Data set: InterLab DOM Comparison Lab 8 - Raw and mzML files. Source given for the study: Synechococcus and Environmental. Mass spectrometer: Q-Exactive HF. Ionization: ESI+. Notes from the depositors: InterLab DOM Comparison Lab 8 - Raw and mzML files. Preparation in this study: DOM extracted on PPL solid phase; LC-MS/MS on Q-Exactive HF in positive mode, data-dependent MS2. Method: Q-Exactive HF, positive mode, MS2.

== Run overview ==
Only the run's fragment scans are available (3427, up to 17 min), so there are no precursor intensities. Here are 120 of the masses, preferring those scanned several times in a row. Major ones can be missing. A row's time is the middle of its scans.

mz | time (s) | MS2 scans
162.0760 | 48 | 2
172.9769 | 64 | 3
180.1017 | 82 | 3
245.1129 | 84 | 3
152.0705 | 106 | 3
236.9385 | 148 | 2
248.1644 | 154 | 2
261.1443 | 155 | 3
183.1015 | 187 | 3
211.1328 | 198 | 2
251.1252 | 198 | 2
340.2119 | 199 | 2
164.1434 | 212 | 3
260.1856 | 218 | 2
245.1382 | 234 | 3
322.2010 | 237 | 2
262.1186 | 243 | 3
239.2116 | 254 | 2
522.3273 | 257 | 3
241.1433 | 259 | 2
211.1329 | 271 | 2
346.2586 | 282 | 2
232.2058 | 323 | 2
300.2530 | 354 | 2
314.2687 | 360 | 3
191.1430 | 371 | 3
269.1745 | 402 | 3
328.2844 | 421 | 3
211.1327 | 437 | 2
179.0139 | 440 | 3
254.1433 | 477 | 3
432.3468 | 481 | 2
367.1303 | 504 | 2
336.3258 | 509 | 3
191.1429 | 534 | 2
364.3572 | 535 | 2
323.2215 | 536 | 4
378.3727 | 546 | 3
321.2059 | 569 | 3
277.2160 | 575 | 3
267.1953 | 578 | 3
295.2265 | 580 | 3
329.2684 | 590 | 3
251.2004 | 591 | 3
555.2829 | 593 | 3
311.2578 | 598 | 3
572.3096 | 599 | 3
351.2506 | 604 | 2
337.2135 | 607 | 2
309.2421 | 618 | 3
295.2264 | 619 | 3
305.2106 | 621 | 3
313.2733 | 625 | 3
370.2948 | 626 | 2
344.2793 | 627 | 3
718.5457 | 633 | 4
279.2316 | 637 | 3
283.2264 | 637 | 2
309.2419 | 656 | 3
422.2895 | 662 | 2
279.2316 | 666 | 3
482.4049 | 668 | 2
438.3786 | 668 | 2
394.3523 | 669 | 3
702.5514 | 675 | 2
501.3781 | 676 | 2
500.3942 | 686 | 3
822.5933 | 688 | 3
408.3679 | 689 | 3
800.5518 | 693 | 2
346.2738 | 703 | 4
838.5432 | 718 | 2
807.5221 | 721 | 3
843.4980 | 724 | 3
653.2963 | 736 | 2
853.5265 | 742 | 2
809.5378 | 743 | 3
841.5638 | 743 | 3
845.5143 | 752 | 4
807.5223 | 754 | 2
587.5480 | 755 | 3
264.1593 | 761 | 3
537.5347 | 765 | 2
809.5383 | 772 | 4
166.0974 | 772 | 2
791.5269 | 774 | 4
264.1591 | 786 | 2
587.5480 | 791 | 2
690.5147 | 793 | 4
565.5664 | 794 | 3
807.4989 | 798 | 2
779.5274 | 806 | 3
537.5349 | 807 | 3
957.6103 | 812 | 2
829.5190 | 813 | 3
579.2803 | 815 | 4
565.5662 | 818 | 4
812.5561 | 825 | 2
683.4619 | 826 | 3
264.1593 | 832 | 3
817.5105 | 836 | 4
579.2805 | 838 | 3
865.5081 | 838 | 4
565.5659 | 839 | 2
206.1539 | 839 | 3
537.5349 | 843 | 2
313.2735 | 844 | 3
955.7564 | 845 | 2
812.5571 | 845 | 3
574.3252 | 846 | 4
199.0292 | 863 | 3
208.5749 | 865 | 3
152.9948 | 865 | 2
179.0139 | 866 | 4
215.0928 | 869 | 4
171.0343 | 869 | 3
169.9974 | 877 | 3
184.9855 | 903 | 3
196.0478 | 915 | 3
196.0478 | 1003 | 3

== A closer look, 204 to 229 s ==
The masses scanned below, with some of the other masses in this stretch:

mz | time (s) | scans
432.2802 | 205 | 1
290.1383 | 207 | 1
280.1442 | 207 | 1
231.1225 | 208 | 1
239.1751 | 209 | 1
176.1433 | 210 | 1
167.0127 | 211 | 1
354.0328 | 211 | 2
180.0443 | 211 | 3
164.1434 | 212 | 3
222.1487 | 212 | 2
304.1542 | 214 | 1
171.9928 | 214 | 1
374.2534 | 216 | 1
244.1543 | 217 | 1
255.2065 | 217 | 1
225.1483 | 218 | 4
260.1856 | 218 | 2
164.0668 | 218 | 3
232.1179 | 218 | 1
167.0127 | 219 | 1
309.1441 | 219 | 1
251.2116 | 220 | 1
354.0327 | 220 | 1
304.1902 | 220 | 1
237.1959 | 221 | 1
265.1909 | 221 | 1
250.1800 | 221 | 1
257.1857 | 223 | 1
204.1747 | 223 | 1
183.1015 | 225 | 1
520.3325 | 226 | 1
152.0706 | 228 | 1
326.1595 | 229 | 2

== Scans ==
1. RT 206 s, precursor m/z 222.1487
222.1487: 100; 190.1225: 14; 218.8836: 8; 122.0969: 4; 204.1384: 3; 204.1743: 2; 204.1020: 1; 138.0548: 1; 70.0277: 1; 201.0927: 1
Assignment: Ion formula C13H20NO2+; adduct and structure open.
Fragment ions: 122.0969 C8H12N+ (C5H8O2 lost) | 138.0548 C7H8NO2+ (C6H12 lost) | 190.1225 C12H16NO+ (CH4O lost) | 204.1384 C13H18NO+ (H2O lost) | 222.1487 C13H20NO2+ precursor

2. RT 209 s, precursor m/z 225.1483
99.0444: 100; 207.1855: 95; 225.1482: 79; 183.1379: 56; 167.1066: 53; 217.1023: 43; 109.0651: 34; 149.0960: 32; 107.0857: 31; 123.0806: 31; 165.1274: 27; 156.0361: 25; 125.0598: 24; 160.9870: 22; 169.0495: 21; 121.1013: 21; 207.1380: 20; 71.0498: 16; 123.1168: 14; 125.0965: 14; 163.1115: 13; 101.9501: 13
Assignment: C13H21O3+; most likely C13H20O3 as [M+H]+. No structure assigned.
Fragment ions: 71.0498 C4H7O+ (C9H14O2 lost) | 99.0444 C5H7O2+ (C8H14O lost) | 107.0857 C8H11+ (C5H10O3 lost) | 109.0651 C7H9O+ (C6H12O2 lost) | 121.1013 C9H13+ (C4H8O3 lost) | 123.0806 C8H11O+ (C5H10O2 lost) | 123.1168 C9H15+ (C4H6O3 lost) | 125.0598 C7H9O2+ (C6H12O lost) | 125.0965 C8H13O+ (C5H8O2 lost) | 149.0960 C10H13O+ (C3H8O2 lost) | 163.1115 C11H15O+ (C2H6O2 lost) | 165.1274 C11H17O+ (C2H4O2 lost) | 167.1066 C10H15O2+ (C3H6O lost) | 183.1379 C11H19O2+ (C2H2O lost) | 207.1380 C13H19O2+ (H2O lost) | 225.1482 C13H21O3+ precursor

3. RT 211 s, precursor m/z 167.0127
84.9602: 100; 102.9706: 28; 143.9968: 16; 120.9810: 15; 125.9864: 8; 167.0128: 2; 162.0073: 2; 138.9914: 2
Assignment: Likely inorganic or metal-containing ion.

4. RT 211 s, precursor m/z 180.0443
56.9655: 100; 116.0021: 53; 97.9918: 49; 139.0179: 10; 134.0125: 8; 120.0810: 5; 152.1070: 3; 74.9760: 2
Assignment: Reads as calcium adduct ion (CaC6H10N3O+).

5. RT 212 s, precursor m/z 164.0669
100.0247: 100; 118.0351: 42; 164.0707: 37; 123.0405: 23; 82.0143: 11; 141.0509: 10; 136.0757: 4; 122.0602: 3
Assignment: Reads as magnesium adduct ion (MgC6H10N3O+).

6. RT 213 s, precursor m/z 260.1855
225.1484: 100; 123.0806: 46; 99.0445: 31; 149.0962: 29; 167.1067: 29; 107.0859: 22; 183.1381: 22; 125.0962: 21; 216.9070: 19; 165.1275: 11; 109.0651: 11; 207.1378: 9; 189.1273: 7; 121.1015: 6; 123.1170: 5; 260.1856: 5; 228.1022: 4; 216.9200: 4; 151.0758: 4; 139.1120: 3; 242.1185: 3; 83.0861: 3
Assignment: C13H26NO4+; most likely C13H22O4 as [M+NH4]+. No structure assigned.
Fragment ions: 99.0445 C5H7O2+ (C8H19NO2 lost) | 107.0859 C8H11+ | 109.0651 C7H9O+ | 121.1015 C9H13+ | 123.0806 C8H11O+ | 123.1170 C9H15+ (C4H11NO4 lost) | 125.0962 C8H13O+ (C5H13NO3 lost) | 149.0962 C10H13O+ | 165.1275 C11H17O+ | 167.1067 C10H15O2+ | 183.1381 C11H19O2+ (C2H7NO2 lost) | 189.1273 C13H17O+ | 207.1378 C13H19O2+ (2 H2O + NH3 lost) | 225.1484 C13H21O3+ (H2O + NH3 lost) | 260.1856 C13H26NO4+ precursor

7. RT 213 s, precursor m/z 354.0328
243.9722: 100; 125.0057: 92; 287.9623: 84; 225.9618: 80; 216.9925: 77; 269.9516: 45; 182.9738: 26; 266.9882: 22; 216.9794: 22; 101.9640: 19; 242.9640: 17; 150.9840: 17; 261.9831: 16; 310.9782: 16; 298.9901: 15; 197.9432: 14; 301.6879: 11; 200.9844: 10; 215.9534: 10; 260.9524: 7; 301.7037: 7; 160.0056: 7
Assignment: Likely inorganic or metal-containing ion.

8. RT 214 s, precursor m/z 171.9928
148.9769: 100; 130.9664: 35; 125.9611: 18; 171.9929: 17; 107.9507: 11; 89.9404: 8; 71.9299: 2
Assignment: Likely inorganic or metal-containing ion.

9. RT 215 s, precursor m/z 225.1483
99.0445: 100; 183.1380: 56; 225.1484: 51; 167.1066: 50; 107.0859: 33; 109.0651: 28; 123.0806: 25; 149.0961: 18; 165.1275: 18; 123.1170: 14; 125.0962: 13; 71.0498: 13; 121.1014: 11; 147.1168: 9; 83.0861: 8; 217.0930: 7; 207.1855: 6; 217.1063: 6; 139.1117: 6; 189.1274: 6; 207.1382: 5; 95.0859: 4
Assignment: Ion formula C13H21O3+; adduct and structure open.
Fragment ions: 71.0498 C4H7O+ (C9H14O2 lost) | 83.0861 C6H11+ (C7H10O3 lost) | 95.0859 C7H11+ (C6H10O3 lost) | 99.0445 C5H7O2+ (C8H14O lost) | 107.0859 C8H11+ (C5H10O3 lost) | 109.0651 C7H9O+ (C6H12O2 lost) | 121.1014 C9H13+ (C4H8O3 lost) | 123.0806 C8H11O+ (C5H10O2 lost) | 123.1170 C9H15+ (C4H6O3 lost) | 125.0962 C8H13O+ (C5H8O2 lost) | 139.1117 C9H15O+ (C4H6O2 lost) | 147.1168 C11H15+ (C2H6O3 lost) | 149.0961 C10H13O+ (C3H8O2 lost) | 165.1275 C11H17O+ (C2H4O2 lost) | 167.1066 C10H15O2+ (C3H6O lost) | 183.1380 C11H19O2+ (C2H2O lost) | 189.1274 C13H17O+ (2 H2O lost) | 207.1382 C13H19O2+ (H2O lost) | 225.1484 C13H21O3+ precursor

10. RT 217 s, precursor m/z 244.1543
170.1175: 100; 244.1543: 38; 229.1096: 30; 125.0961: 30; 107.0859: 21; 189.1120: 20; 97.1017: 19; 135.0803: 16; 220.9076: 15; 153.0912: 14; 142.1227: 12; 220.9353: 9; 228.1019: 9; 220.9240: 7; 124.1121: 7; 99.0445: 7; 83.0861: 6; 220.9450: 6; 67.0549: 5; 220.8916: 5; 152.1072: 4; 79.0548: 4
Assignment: Ion formula C12H22NO4+; adduct and structure open.
Fragment ions: 67.0549 C5H7+ (C7H15NO4 lost) | 83.0861 C6H11+ (C6H11NO4 lost) | 97.1017 C7H13+ (C5H9NO4 lost) | 99.0445 C5H7O2+ (C7H15NO2 lost) | 107.0859 C8H11+ (C4H11NO4 lost) | 124.1121 C8H14N+ (C4H8O4 lost) | 125.0961 C8H13O+ (C4H9NO3 lost) | 135.0803 C9H11O+ | 142.1227 C8H16NO+ (C4H6O3 lost) | 152.1072 C9H14NO+ (C3H8O3 lost) | 153.0912 C9H13O2+ (C3H9NO2 lost) | 170.1175 C9H16NO2+ (C3H6O2 lost) | 189.1120 C9H17O4+ (C3H5N lost) | 244.1543 C12H22NO4+ precursor

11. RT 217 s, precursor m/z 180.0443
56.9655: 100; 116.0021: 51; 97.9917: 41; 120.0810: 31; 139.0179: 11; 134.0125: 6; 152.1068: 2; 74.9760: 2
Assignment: Reads as calcium adduct ion (CaC6H10N3O+).

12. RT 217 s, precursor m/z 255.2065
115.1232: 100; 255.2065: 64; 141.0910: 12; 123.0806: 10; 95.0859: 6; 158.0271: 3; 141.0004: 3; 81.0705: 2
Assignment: Ion formula C14H27N2O2+; adduct and structure open.
Fragment ions: 95.0859 C7H11+ (C7H16N2O2 lost) | 115.1232 C6H15N2+ (C8H12O2 lost) | 123.0806 C8H11O+ (C6H16N2O lost) | 141.0910 C8H13O2+ (C6H14N2 lost) | 255.2065 C14H27N2O2+ precursor

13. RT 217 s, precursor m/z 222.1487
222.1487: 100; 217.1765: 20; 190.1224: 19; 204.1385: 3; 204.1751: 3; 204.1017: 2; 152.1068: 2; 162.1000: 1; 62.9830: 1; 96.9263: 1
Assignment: Ion formula probably C13H20NO2+.
Fragment ions: 152.1068 C9H14NO+ (C4H6O lost) | 190.1224 C12H16NO+ (CH4O lost) | 204.1385 C13H18NO+ (H2O lost) | 222.1487 C13H20NO2+ precursor

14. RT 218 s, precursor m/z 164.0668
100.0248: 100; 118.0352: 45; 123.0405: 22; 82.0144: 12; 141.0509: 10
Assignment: Reads as magnesium adduct ion (MgC6H10N3O+).

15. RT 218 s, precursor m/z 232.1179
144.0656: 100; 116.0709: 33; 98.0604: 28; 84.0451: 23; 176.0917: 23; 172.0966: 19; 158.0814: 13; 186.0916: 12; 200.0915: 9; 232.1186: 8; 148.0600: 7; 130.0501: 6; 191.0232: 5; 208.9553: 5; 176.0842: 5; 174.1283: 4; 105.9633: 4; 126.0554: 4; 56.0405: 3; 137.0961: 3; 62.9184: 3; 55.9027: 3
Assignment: C10H18NO5+; most likely C10H17NO5 as [M+H]+. No structure assigned.
Fragment ions: 84.0451 C4H6NO+ (C6H12O4 lost) | 98.0604 C5H8NO+ (C5H10O4 lost) | 116.0709 C5H10NO2+ (C5H8O3 lost) | 130.0501 C5H8NO3+ (C5H10O2 lost) | 144.0656 C6H10NO3+ (C4H8O2 lost) | 148.0600 C5H10NO4+ (C5H8O lost) | 158.0814 C7H12NO3+ (C3H6O2 lost) | 172.0966 C8H14NO3+ (C2H4O2 lost) | 176.0917 C7H14NO4+ (C3H4O lost) | 200.0915 C9H14NO4+ (CH4O lost) | 232.1186 C10H18NO5+ precursor

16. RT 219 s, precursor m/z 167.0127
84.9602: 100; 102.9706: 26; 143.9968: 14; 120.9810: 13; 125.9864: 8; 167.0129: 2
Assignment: Likely inorganic or metal-containing ion.

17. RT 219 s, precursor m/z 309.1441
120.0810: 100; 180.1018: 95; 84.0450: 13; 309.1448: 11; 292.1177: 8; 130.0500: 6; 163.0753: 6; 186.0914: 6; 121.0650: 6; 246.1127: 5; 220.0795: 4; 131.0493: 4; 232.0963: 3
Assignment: C15H21N2O5+; most likely C15H20N2O5 as [M+H]+. No structure assigned. Likely class: Carboxylic acids and derivatives.
Fragment ions: 84.0450 C4H6NO+ | 120.0810 C8H10N+ (C7H11NO5 lost) | 121.0650 C8H9O+ (C7H12N2O4 lost) | 130.0500 C5H8NO3+ (C10H13NO2 lost) | 163.0753 C10H11O2+ (C5H10N2O3 lost) | 180.1018 C10H14NO2+ (C5H7NO3 lost) | 186.0914 C12H12NO+ (C3H9NO4 lost) | 246.1127 C14H16NO3+ (CH5NO2 lost) | 292.1177 C15H18NO5+ (NH3 lost) | 309.1448 C15H21N2O5+ precursor
Candidates for C15H20N2O5 [M+H]+, with the chance of each: COC(=O)C(Cc1ccccc1)NC(=O)CCC(N)C(=O)O (in silico), p=23% | other, p=77%

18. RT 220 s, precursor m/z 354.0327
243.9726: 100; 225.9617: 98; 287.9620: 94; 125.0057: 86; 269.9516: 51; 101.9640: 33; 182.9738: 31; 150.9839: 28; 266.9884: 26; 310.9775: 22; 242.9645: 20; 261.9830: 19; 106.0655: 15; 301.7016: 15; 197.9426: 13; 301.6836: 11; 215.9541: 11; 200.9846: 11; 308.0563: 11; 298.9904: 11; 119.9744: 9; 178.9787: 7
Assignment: Likely inorganic or metal-containing ion.

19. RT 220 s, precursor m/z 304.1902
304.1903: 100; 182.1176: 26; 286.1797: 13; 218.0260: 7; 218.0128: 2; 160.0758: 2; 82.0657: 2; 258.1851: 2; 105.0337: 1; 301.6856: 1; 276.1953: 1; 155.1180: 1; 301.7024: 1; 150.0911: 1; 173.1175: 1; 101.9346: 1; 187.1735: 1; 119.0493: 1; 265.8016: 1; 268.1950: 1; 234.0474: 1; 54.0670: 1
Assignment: Ion formula C18H26NO3+; adduct and structure open.
Fragment ions: 82.0657 C5H8N+ | 105.0337 C7H5O+ (C11H21NO2 lost) | 160.0758 C10H10NO+ (C8H16O2 lost) | 182.1176 C10H16NO2+ (C8H10O lost) | 258.1851 C17H24NO+ (CH2O2 lost) | 286.1797 C18H24NO2+ (H2O lost) | 304.1903 C18H26NO3+ precursor

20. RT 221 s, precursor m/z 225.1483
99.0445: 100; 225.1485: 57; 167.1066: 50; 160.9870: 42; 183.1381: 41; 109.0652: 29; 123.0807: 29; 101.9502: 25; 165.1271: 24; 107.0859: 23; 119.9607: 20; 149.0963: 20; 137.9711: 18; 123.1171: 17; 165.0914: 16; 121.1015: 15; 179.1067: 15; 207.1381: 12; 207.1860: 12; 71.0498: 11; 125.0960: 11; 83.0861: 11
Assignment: C13H21O3+; most likely C13H20O3 as [M+H]+. No structure assigned.
Fragment ions: 71.0498 C4H7O+ (C9H14O2 lost) | 83.0861 C6H11+ (C7H10O3 lost) | 99.0445 C5H7O2+ (C8H14O lost) | 107.0859 C8H11+ (C5H10O3 lost) | 109.0652 C7H9O+ (C6H12O2 lost) | 121.1015 C9H13+ (C4H8O3 lost) | 123.0807 C8H11O+ (C5H10O2 lost) | 123.1171 C9H15+ (C4H6O3 lost) | 125.0960 C8H13O+ (C5H8O2 lost) | 149.0963 C10H13O+ (C3H8O2 lost) | 165.0914 C10H13O2+ (C3H8O lost) | 165.1271 C11H17O+ (C2H4O2 lost) | 167.1066 C10H15O2+ (C3H6O lost) | 179.1067 C11H15O2+ (C2H6O lost) | 183.1381 C11H19O2+ (C2H2O lost) | 207.1381 C13H19O2+ (H2O lost) | 225.1485 C13H21O3+ precursor

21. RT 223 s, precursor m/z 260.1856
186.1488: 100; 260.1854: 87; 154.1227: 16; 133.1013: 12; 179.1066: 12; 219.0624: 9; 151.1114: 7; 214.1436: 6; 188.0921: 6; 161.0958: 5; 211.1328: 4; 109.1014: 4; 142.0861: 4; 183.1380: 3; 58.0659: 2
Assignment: Ion formula C13H26NO4+; adduct and structure open.
Fragment ions: 133.1013 C10H13+ | 151.1114 C10H15O+ | 154.1227 C9H16NO+ (C4H10O3 lost) | 161.0958 C11H13O+ | 179.1066 C11H15O2+ | 186.1488 C10H20NO2+ (C3H6O2 lost) | 188.0921 C8H14NO4+ (C5H12 lost) | 214.1436 C11H20NO3+ (C2H6O lost) | 260.1854 C13H26NO4+ precursor

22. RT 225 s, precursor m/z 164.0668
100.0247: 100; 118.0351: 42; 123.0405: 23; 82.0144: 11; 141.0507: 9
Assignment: Reads as magnesium adduct ion (MgC6H10N3O+).

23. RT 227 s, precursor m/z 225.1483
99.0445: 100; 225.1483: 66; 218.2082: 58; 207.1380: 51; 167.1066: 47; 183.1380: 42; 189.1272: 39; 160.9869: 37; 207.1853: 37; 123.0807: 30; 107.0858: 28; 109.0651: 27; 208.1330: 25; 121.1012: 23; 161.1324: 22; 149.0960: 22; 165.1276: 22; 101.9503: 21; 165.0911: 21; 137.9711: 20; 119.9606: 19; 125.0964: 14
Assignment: Ion formula C13H21O3+; adduct and structure open.
Fragment ions: 99.0445 C5H7O2+ (C8H14O lost) | 107.0858 C8H11+ (C5H10O3 lost) | 109.0651 C7H9O+ (C6H12O2 lost) | 121.1012 C9H13+ (C4H8O3 lost) | 123.0807 C8H11O+ (C5H10O2 lost) | 125.0964 C8H13O+ (C5H8O2 lost) | 149.0960 C10H13O+ (C3H8O2 lost) | 161.1324 C12H17+ (CH2O2 + H2O lost) | 165.0911 C10H13O2+ (C3H8O lost) | 165.1276 C11H17O+ (C2H4O2 lost) | 167.1066 C10H15O2+ (C3H6O lost) | 183.1380 C11H19O2+ (C2H2O lost) | 189.1272 C13H17O+ (2 H2O lost) | 207.1380 C13H19O2+ (H2O lost) | 225.1483 C13H21O3+ precursor

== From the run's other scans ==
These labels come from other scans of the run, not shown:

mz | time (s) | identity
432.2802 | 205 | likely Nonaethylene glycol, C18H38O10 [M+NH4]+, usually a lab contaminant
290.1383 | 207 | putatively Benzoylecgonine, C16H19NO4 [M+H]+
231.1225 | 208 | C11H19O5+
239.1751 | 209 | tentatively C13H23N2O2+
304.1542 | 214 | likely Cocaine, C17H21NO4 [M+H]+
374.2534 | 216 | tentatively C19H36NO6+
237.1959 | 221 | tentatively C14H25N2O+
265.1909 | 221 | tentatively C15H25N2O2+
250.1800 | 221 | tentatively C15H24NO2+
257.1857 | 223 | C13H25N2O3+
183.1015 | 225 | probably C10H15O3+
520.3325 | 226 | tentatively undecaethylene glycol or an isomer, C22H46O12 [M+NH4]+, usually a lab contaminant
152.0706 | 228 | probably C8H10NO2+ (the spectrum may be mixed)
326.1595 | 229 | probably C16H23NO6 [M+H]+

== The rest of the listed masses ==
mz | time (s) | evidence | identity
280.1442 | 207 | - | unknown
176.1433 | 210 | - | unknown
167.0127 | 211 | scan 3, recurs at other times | probably an inorganic or metal-containing ion (perhaps background, or a peak's tail)
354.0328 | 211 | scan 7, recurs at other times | probably an inorganic or metal-containing ion (perhaps background, or a peak's tail)
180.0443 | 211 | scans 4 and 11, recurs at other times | probably a calcium adduct ion (perhaps background, or a peak's tail)
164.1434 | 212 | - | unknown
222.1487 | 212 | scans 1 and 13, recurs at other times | C13H20NO2+ (perhaps background, or a peak's tail)
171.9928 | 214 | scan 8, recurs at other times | probably an inorganic or metal-containing ion (perhaps background, or a peak's tail)
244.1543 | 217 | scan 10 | C12H22NO4+
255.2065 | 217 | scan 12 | C14H27N2O2+
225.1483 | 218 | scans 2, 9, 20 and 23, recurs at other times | probably C13H20O3 [M+H]+ (perhaps background, or a peak's tail)
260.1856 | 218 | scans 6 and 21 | probably C13H22O4 [M+NH4]+
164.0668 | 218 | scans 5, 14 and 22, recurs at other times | probably a magnesium adduct ion (perhaps background, or a peak's tail)
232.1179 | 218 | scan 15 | probably C10H17NO5 [M+H]+
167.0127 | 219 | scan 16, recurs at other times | probably an inorganic or metal-containing ion (perhaps background, or a peak's tail)
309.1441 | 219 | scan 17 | probably C15H20N2O5 [M+H]+
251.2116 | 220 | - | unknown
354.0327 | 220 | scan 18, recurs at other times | probably an inorganic or metal-containing ion (perhaps background, or a peak's tail)
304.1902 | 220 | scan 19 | C18H26NO3+
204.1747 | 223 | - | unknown